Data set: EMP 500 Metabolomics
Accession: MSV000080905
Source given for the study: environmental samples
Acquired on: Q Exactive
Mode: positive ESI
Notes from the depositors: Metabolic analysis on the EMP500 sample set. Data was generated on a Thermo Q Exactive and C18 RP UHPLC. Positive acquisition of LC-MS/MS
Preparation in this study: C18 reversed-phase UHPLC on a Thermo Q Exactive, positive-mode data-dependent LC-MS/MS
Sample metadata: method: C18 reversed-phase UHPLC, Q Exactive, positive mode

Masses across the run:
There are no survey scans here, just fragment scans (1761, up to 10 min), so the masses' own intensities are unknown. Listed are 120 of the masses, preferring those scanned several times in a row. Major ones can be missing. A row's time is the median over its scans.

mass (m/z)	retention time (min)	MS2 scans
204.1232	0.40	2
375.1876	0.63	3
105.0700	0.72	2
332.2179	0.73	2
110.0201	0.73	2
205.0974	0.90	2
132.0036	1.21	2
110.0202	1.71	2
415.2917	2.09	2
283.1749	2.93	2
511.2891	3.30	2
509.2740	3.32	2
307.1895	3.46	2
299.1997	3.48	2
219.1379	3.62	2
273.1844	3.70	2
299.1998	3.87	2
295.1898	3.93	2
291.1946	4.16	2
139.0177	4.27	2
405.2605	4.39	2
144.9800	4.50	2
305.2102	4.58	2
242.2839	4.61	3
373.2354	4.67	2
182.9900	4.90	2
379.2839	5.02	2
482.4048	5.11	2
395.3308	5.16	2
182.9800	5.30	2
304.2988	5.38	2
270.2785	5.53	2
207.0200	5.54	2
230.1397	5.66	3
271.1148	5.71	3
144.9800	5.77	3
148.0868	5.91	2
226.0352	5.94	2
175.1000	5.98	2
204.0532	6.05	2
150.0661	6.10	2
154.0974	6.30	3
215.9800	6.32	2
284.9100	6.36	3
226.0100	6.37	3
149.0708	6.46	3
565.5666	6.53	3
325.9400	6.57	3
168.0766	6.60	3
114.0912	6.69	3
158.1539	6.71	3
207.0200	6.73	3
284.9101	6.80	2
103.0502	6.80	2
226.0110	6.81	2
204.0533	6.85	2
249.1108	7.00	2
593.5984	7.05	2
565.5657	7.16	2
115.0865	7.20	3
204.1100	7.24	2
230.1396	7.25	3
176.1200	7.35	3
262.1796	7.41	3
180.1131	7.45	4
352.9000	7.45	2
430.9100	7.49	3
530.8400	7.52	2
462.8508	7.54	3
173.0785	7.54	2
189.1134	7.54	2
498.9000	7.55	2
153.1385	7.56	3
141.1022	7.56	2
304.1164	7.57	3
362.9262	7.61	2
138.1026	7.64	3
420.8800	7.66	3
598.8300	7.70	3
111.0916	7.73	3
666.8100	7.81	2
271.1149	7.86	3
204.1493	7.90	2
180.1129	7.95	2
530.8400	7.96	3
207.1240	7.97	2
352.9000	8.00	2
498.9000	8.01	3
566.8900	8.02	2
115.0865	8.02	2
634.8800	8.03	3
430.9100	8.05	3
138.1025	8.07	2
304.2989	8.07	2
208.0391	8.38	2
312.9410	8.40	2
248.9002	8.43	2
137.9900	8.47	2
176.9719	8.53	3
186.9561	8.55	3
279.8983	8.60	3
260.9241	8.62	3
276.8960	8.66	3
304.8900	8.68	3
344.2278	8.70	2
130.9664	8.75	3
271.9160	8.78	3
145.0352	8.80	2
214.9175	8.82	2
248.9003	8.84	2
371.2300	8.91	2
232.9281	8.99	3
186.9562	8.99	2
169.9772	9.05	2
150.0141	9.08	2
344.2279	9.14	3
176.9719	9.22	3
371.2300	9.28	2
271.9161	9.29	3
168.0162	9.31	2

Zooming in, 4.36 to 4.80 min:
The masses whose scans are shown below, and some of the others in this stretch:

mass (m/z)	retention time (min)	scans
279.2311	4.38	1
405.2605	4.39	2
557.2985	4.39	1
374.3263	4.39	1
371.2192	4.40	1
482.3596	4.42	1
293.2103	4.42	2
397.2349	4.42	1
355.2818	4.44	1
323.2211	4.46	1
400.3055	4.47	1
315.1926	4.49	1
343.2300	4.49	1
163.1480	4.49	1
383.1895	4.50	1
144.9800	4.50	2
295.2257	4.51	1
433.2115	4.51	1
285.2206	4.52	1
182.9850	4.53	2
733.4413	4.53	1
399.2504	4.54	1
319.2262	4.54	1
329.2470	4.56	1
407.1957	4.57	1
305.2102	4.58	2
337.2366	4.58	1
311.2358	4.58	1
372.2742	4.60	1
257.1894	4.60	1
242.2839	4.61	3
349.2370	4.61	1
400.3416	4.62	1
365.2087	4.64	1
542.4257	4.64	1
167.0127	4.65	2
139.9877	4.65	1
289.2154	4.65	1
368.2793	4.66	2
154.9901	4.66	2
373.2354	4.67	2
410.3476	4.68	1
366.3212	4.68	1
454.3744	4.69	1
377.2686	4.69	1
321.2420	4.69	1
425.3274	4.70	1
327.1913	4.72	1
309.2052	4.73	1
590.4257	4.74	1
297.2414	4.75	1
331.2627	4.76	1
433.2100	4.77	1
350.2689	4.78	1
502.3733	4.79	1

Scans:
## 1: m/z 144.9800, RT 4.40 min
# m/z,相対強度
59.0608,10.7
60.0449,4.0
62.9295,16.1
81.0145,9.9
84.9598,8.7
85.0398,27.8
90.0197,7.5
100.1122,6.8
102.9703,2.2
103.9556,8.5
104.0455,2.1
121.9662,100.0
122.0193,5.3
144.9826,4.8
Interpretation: Not annotated.

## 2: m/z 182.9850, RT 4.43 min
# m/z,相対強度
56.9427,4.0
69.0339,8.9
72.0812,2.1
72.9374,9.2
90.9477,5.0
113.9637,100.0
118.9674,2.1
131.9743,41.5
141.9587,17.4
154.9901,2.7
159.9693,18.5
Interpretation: Likely inorganic or metal-containing ion.

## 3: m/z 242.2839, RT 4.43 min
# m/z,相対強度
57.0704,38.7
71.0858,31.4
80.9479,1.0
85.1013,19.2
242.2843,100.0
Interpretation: Composition C16H36N+; not identified further.
Peak assignments: 57.0704 = C4H9+; 71.0858 = C5H11+; 85.1013 = C6H13+; 242.2843 = C16H36N+ (precursor)

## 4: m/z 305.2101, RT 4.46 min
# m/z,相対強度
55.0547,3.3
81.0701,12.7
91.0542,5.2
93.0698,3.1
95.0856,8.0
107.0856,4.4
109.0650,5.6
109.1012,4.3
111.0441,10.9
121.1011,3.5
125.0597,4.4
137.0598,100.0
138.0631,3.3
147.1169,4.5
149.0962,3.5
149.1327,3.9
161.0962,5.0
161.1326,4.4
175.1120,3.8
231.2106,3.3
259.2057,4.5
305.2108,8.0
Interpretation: Composition C19H29O3+; not identified further.
Peak assignments: 81.0701 = C6H9+; 91.0542 = C7H7+; 95.0856 = C7H11+; 107.0856 = C8H11+; 109.0650 = C7H9O+; 109.1012 = C8H13+; 111.0441 = C6H7O2+; 125.0597 = C7H9O2+; 137.0598 = C8H9O2+; 147.1169 = C11H15+; 161.0962 = C11H13O+; 161.1326 = C12H17+; 259.2057 = C18H27O+ (CH2O2 lost); 305.2108 = C19H29O3+ (precursor)

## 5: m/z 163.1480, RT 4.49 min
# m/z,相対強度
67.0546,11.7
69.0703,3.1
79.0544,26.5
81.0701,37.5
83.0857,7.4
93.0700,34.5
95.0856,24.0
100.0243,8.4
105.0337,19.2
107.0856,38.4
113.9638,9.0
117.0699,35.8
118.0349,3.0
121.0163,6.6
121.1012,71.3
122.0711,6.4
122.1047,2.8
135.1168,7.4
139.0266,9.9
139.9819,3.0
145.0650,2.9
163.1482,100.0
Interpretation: Composition C12H19+; not identified further.
Peak assignments: 67.0546 = C5H7+ (C7H12 lost); 69.0703 = C5H9+ (C7H10 lost); 79.0544 = C6H7+ (C6H12 lost); 81.0701 = C6H9+ (C6H10 lost); 83.0857 = C6H11+ (C6H8 lost); 93.0700 = C7H9+ (C5H10 lost); 95.0856 = C7H11+ (C5H8 lost); 107.0856 = C8H11+ (C4H8 lost); 121.1012 = C9H13+ (C3H6 lost); 135.1168 = C10H15+ (C2H4 lost); 163.1482 = C12H19+ (precursor)

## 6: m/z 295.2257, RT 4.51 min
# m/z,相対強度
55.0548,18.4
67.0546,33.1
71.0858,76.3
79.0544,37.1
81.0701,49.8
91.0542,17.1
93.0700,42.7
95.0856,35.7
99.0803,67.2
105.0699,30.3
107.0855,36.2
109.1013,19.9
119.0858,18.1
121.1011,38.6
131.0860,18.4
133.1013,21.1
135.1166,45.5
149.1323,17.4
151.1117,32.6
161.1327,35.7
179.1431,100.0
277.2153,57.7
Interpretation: C18H30O3, seen as [M+H]+: FA 18:3;O.
Peak assignments: 55.0548 = C4H7+; 67.0546 = C5H7+; 71.0858 = C5H11+; 79.0544 = C6H7+; 81.0701 = C6H9+; 91.0542 = C7H7+; 93.0700 = C7H9+; 95.0856 = C7H11+; 99.0803 = C6H11O+; 105.0699 = C8H9+; 107.0855 = C8H11+; 109.1013 = C8H13+; 119.0858 = C9H11+; 121.1011 = C9H13+; 131.0860 = C10H11+; 133.1013 = C10H13+; 135.1166 = C10H15+; 149.1323 = C11H17+; 151.1117 = C10H15O+; 161.1327 = C12H17+; 179.1431 = C12H19O+; 277.2153 = C18H29O2+ (H2O lost)

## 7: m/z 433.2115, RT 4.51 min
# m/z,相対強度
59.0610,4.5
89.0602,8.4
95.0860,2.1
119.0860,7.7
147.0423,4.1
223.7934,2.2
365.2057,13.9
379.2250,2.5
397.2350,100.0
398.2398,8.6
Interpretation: Precursor loses HCl to 397.2350. Fragments with one fitting formula: 119.0860 C9H11+, 89.0602 C4H9O2+.

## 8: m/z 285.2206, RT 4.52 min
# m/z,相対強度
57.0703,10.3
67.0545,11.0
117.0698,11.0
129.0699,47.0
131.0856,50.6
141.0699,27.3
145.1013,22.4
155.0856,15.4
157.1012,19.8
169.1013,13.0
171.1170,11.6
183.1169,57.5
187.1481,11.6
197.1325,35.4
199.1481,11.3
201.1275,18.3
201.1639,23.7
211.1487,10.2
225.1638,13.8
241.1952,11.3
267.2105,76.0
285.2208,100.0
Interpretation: Composition C20H29O+; not identified further.
Peak assignments: 57.0703 = C4H9+; 67.0545 = C5H7+; 117.0698 = C9H9+; 129.0699 = C10H9+; 131.0856 = C10H11+; 141.0699 = C11H9+; 145.1013 = C11H13+; 155.0856 = C12H11+; 157.1012 = C12H13+; 169.1013 = C13H13+; 171.1170 = C13H15+; 183.1169 = C14H15+; 187.1481 = C14H19+ (C6H10O lost); 197.1325 = C15H17+ (C5H12O lost); 199.1481 = C15H19+ (C5H10O lost); 201.1275 = C14H17O+ (C6H12 lost); 201.1639 = C15H21+ (C5H8O lost); 211.1487 = C16H19+ (C4H10O lost); 225.1638 = C17H21+ (C3H8O lost); 241.1952 = C18H25+ (C2H4O lost); 267.2105 = C20H27+ (H2O lost); 285.2208 = C20H29O+ (precursor)

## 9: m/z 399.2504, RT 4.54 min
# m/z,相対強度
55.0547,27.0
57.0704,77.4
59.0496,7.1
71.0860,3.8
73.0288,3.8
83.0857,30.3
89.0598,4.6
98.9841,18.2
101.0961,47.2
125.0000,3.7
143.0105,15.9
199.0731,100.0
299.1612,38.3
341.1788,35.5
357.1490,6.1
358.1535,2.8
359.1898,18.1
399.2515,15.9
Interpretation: Best structure, with high confidence: Tri(butoxyethyl)phosphate, CCCCOCCOP(=O)(OCCOCCCC)OCCOCCCC (C18H39O7P, [M+H]+). Class: Organic phosphoric acids and derivatives.
Peak assignments: 55.0547 = C4H7+; 57.0704 = C4H9+; 59.0496 = C3H7O+; 83.0857 = C6H11+; 89.0598 = C4H9O2+; 98.9841 = H4O4P+; 101.0961 = C6H13O+; 143.0105 = C2H8O5P+; 199.0731 = C6H16O5P+; 299.1612 = C12H28O6P+; 399.2515 = C18H40O7P+ (precursor)
Ranked candidates for C18H39O7P [M+H]+: Tri(butoxyethyl)phosphate, CCCCOCCOP(=O)(OCCOCCCC)OCCOCCCC: 0.95; none of these: 0.05

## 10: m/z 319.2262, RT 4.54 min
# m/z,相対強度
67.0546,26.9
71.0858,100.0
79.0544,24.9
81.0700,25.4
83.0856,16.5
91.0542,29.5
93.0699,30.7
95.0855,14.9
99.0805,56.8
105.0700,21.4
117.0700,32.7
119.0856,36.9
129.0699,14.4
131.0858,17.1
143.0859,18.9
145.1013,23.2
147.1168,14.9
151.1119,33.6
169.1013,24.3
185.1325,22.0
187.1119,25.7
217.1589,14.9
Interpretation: Composition C20H31O3+; not identified further.
Peak assignments: 67.0546 = C5H7+; 71.0858 = C5H11+; 79.0544 = C6H7+; 81.0700 = C6H9+; 83.0856 = C6H11+; 91.0542 = C7H7+; 93.0699 = C7H9+; 95.0855 = C7H11+; 99.0805 = C6H11O+; 105.0700 = C8H9+; 117.0700 = C9H9+; 119.0856 = C9H11+; 129.0699 = C10H9+; 131.0858 = C10H11+; 143.0859 = C11H11+; 145.1013 = C11H13+; 147.1168 = C11H15+; 151.1119 = C10H15O+; 169.1013 = C13H13+; 185.1325 = C14H17+; 187.1119 = C13H15O+; 217.1589 = C15H21O+

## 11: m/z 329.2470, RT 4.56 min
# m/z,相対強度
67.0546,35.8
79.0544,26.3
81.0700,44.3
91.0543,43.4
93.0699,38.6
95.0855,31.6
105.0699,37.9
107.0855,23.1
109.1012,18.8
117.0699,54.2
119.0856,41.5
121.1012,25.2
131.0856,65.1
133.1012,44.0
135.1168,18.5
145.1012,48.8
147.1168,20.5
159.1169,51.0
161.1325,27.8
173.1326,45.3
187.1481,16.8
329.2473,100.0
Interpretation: Composition C22H33O2+; not identified further.
Peak assignments: 67.0546 = C5H7+; 79.0544 = C6H7+; 81.0700 = C6H9+; 91.0543 = C7H7+; 93.0699 = C7H9+; 95.0855 = C7H11+; 105.0699 = C8H9+; 107.0855 = C8H11+; 109.1012 = C8H13+; 117.0699 = C9H9+; 119.0856 = C9H11+; 121.1012 = C9H13+; 131.0856 = C10H11+; 133.1012 = C10H13+; 135.1168 = C10H15+; 145.1012 = C11H13+; 147.1168 = C11H15+; 159.1169 = C12H15+; 161.1325 = C12H17+; 173.1326 = C13H17+; 187.1481 = C14H19+; 329.2473 = C22H33O2+ (precursor)

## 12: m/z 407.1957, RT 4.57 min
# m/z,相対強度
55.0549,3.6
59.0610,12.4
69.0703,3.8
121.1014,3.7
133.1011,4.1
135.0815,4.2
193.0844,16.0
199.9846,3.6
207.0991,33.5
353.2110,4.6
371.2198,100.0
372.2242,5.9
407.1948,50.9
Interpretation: C21H33ClNaO4+; most likely C21H33ClO4 as [M+Na]+. No structure assigned.
Peak assignments: 133.1011 = C10H13+; 135.0815 = C9H11O+; 193.0844 = C9H14NaO3+; 207.0991 = C10H16NaO3+; 371.2198 = C21H32NaO4+ (HCl lost); 407.1948 = C21H33ClNaO4+ (precursor)
Ranked candidates for C21H33ClO4 [M+Na]+: O=C(O)CCCC=CCC1C(Cl)CC(O)C1C=CC(O)C1CCCCC1: 0.07; CCC=CCC=CCC(O)C=CC(Cl)C(O)CC=CCCCC(=O)OC (in silico): 0.03; none of these: 0.90

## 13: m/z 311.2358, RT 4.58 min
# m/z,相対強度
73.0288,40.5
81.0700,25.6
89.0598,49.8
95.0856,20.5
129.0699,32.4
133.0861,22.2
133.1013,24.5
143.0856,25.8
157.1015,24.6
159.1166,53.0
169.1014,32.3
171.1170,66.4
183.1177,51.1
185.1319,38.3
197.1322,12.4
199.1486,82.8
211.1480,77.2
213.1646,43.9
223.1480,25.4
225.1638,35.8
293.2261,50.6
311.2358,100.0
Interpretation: Composition C22H31O+; not identified further.
Peak assignments: 81.0700 = C6H9+; 95.0856 = C7H11+; 129.0699 = C10H9+; 133.1013 = C10H13+; 143.0856 = C11H11+; 157.1015 = C12H13+; 159.1166 = C12H15+; 169.1014 = C13H13+; 171.1170 = C13H15+; 183.1177 = C14H15+; 185.1319 = C14H17+; 197.1322 = C15H17+; 199.1486 = C15H19+; 211.1480 = C16H19+; 213.1646 = C16H21+ (C6H10O lost); 223.1480 = C17H19+ (C5H12O lost); 225.1638 = C17H21+ (C5H10O lost); 293.2261 = C22H29+ (H2O lost); 311.2358 = C22H31O+ (precursor)

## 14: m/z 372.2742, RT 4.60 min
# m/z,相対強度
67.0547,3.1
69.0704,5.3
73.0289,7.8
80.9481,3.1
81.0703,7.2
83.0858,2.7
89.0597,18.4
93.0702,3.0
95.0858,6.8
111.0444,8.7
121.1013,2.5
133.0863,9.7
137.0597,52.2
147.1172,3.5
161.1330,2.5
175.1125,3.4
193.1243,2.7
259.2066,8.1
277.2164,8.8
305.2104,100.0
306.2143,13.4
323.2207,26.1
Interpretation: C20H38NO5+; most likely C20H34O5 as [M+NH4]+. No structure assigned.
Peak assignments: 69.0704 = C5H9+; 73.0289 = C3H5O2+; 81.0703 = C6H9+; 95.0858 = C7H11+; 111.0444 = C6H7O2+; 137.0597 = C8H9O2+; 259.2066 = C18H27O+; 277.2164 = C18H29O2+; 305.2104 = C19H29O3+; 323.2207 = C19H31O4+
Ranked candidates for C20H34O5 [M+NH4]+: COC(=O)CCCCCCCCCCCCC1(O)OC(=O)C(C)=C1C: 0.08; COC1(CCCCCCCCCCCCC(=O)O)OC(=O)C(C)=C1C (in silico): 0.07; none of these: 0.85

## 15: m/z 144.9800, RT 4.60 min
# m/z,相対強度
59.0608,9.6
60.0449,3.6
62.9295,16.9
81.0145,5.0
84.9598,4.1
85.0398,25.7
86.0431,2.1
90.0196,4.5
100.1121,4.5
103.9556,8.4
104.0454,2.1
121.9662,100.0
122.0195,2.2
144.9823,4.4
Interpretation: Unknown.

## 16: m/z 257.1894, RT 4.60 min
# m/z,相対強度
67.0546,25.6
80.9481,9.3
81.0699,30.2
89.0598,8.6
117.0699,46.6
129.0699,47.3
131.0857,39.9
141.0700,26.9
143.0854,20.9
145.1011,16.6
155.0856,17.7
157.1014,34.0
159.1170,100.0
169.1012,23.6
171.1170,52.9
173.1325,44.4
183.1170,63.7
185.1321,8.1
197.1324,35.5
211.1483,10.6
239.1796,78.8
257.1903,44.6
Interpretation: Best ion formula, uncertain: C18H25O+.
Peak assignments: 67.0546 = C5H7+; 81.0699 = C6H9+; 117.0699 = C9H9+; 129.0699 = C10H9+; 131.0857 = C10H11+; 141.0700 = C11H9+; 143.0854 = C11H11+; 145.1011 = C11H13+; 155.0856 = C12H11+; 157.1014 = C12H13+; 159.1170 = C12H15+ (C6H10O lost); 169.1012 = C13H13+ (C5H12O lost); 171.1170 = C13H15+ (C5H10O lost); 173.1325 = C13H17+ (C5H8O lost); 183.1170 = C14H15+ (C4H10O lost); 185.1321 = C14H17+ (C4H8O lost); 197.1324 = C15H17+ (C3H8O lost); 211.1483 = C16H19+ (C2H6O lost); 239.1796 = C18H23+ (H2O lost); 257.1903 = C18H25O+ (precursor)

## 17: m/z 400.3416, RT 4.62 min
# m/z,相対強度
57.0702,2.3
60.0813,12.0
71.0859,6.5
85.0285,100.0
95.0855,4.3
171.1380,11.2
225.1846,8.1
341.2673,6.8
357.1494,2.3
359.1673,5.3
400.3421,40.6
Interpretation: CAR 16:0, C23H45NO4, [M+H]+; acylcarnitine by its class-specific fragments.
Peak assignments: 60.0813 = C3H10N+; 71.0859 = C5H11+; 85.0285 = C4H5O2+; 95.0855 = C7H11+; 171.1380 = C10H19O2+; 225.1846 = C14H25O2+; 341.2673 = C20H37O4+ (C3H9N lost); 400.3421 = C23H46NO4+ (precursor)

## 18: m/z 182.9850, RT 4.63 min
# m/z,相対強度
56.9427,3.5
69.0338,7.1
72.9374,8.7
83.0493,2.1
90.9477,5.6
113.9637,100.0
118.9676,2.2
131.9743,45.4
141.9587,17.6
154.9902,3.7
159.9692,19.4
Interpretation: Likely inorganic or metal-containing ion.

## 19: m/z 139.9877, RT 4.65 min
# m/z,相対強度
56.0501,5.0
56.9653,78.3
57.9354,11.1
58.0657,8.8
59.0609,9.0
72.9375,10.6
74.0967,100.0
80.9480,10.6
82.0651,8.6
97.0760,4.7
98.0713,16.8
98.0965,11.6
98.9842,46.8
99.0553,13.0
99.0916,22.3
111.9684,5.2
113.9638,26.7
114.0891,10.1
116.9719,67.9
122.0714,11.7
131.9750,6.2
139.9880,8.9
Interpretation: Likely inorganic or metal-containing ion.

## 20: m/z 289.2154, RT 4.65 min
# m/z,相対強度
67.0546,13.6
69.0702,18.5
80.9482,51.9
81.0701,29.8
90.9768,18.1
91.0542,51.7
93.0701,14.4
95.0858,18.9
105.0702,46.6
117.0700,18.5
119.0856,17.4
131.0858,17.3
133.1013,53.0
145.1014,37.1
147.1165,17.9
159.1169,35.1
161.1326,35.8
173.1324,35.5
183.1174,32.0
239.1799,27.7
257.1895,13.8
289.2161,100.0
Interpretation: Composition C19H29O2+; not identified further.
Peak assignments: 67.0546 = C5H7+; 69.0702 = C5H9+; 81.0701 = C6H9+; 91.0542 = C7H7+; 93.0701 = C7H9+; 95.0858 = C7H11+; 105.0702 = C8H9+; 117.0700 = C9H9+; 119.0856 = C9H11+; 131.0858 = C10H11+; 133.1013 = C10H13+; 145.1014 = C11H13+; 147.1165 = C11H15+; 159.1169 = C12H15+; 161.1326 = C12H17+; 173.1324 = C13H17+; 239.1799 = C18H23+; 257.1895 = C18H25O+ (CH4O lost); 289.2161 = C19H29O2+ (precursor)

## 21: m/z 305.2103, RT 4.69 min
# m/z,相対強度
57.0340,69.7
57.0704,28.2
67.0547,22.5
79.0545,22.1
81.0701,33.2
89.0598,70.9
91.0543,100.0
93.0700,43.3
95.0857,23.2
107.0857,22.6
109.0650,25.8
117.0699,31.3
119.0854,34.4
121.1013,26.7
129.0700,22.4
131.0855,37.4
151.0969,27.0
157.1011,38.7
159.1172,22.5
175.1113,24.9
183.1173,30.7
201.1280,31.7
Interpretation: A weak lead: FA 18:5;O methyl ester, C19H28O3, [M+H]+.
Peak assignments: 57.0340 = C3H5O+; 57.0704 = C4H9+; 67.0547 = C5H7+; 79.0545 = C6H7+; 81.0701 = C6H9+; 91.0543 = C7H7+; 93.0700 = C7H9+; 95.0857 = C7H11+; 107.0857 = C8H11+; 109.0650 = C7H9O+; 117.0699 = C9H9+; 119.0854 = C9H11+; 121.1013 = C9H13+; 129.0700 = C10H9+; 131.0855 = C10H11+; 157.1011 = C12H13+; 159.1172 = C12H15+; 175.1113 = C12H15O+; 201.1280 = C14H17O+

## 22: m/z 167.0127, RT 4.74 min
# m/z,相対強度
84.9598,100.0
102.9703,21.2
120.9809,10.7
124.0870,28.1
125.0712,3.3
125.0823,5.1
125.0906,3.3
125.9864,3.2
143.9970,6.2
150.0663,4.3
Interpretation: Likely calcium adduct ion: CaC5H7N2O2+.

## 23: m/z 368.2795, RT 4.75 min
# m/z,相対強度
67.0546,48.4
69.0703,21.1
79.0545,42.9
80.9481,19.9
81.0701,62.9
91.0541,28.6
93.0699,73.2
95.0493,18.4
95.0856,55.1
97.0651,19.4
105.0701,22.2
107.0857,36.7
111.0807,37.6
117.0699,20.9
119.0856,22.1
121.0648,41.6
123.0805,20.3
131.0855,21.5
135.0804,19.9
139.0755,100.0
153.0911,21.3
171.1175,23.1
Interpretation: C21H38NO4+; most likely C21H34O4 as [M+NH4]+. No structure assigned.
Peak assignments: 67.0546 = C5H7+; 69.0703 = C5H9+; 79.0545 = C6H7+; 81.0701 = C6H9+; 91.0541 = C7H7+; 93.0699 = C7H9+; 95.0493 = C6H7O+; 95.0856 = C7H11+; 97.0651 = C6H9O+; 105.0701 = C8H9+; 107.0857 = C8H11+; 111.0807 = C7H11O+; 117.0699 = C9H9+; 119.0856 = C9H11+; 121.0648 = C8H9O+; 123.0805 = C8H11O+; 131.0855 = C10H11+; 135.0804 = C9H11O+; 139.0755 = C8H11O2+; 153.0911 = C9H13O2+; 171.1175 = C13H15+

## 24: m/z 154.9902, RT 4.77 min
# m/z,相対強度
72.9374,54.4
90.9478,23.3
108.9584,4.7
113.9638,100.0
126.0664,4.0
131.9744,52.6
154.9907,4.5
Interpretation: Likely inorganic or metal-containing ion.

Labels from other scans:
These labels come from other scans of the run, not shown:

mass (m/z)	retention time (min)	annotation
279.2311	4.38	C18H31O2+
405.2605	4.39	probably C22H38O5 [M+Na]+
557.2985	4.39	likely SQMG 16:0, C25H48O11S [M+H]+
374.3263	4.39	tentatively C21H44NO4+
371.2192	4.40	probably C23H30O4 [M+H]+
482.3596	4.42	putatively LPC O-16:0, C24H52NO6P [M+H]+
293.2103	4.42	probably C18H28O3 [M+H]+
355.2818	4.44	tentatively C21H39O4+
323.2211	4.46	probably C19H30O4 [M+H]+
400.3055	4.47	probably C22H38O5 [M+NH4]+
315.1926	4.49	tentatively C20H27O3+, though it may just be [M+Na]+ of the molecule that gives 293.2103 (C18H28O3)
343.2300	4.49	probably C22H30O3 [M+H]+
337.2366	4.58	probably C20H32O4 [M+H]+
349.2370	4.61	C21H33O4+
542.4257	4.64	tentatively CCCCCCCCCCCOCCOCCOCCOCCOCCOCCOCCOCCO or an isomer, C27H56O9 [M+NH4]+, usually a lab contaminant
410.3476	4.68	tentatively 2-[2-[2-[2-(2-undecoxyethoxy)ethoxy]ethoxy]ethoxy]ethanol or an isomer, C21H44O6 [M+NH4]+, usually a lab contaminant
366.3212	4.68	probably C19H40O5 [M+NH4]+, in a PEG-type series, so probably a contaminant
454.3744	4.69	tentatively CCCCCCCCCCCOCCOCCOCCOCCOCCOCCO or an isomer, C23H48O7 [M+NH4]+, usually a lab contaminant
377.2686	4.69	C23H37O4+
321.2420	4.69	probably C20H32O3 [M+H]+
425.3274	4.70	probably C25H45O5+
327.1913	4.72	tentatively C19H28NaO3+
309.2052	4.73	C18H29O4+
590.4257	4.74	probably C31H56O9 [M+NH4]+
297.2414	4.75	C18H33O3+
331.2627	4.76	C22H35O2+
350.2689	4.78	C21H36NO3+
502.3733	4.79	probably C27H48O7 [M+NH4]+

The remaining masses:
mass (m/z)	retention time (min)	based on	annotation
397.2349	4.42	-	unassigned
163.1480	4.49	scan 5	C12H19+
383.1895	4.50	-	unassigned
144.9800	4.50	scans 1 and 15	unassigned
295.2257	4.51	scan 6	putatively FA 18:3;O, C18H30O3 [M+H]+
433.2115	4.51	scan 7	unassigned
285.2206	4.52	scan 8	C20H29O+
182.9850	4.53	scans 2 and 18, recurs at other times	probably an inorganic or metal-containing ion (perhaps background, or a peak's tail)
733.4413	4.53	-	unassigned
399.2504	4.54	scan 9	Tri(butoxyethyl)phosphate, C18H39O7P [M+H]+, usually a lab contaminant
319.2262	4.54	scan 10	C20H31O3+
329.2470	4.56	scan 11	C22H33O2+
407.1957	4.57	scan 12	probably C21H33ClO4 [M+Na]+
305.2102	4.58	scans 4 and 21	tentatively FA 18:5;O methyl ester, C19H28O3 [M+H]+
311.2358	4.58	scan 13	C22H31O+
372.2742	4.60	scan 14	probably C20H34O5 [M+NH4]+
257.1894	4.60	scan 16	tentatively C18H25O+
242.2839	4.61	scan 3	C16H36N+
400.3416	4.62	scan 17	CAR 16:0, C23H45NO4 [M+H]+
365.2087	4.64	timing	probably [M+2Na-H]+ of the molecule that gives 321.2420 (C20H32O3)
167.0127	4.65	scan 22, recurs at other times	probably a calcium adduct ion (perhaps background, or a peak's tail)
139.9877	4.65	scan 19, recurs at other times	probably an inorganic or metal-containing ion (perhaps background, or a peak's tail)
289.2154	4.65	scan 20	C19H29O2+
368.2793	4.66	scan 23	probably C21H34O4 [M+NH4]+
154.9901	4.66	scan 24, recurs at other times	probably an inorganic or metal-containing ion (perhaps background, or a peak's tail)
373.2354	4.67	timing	probably [M+Na]+ of the molecule that gives 368.2793 (C21H34O4)
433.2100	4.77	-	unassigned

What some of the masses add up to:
- At 4.66 min, 2 masses probably come from one molecule, C21H34O4: 368.2793 [M+NH4]+ and 373.2354 [M+Na]+.
- At 4.69 min, 2 masses probably come from one molecule, C20H32O3: 321.2420 [M+H]+ and 365.2087 [M+2Na-H]+.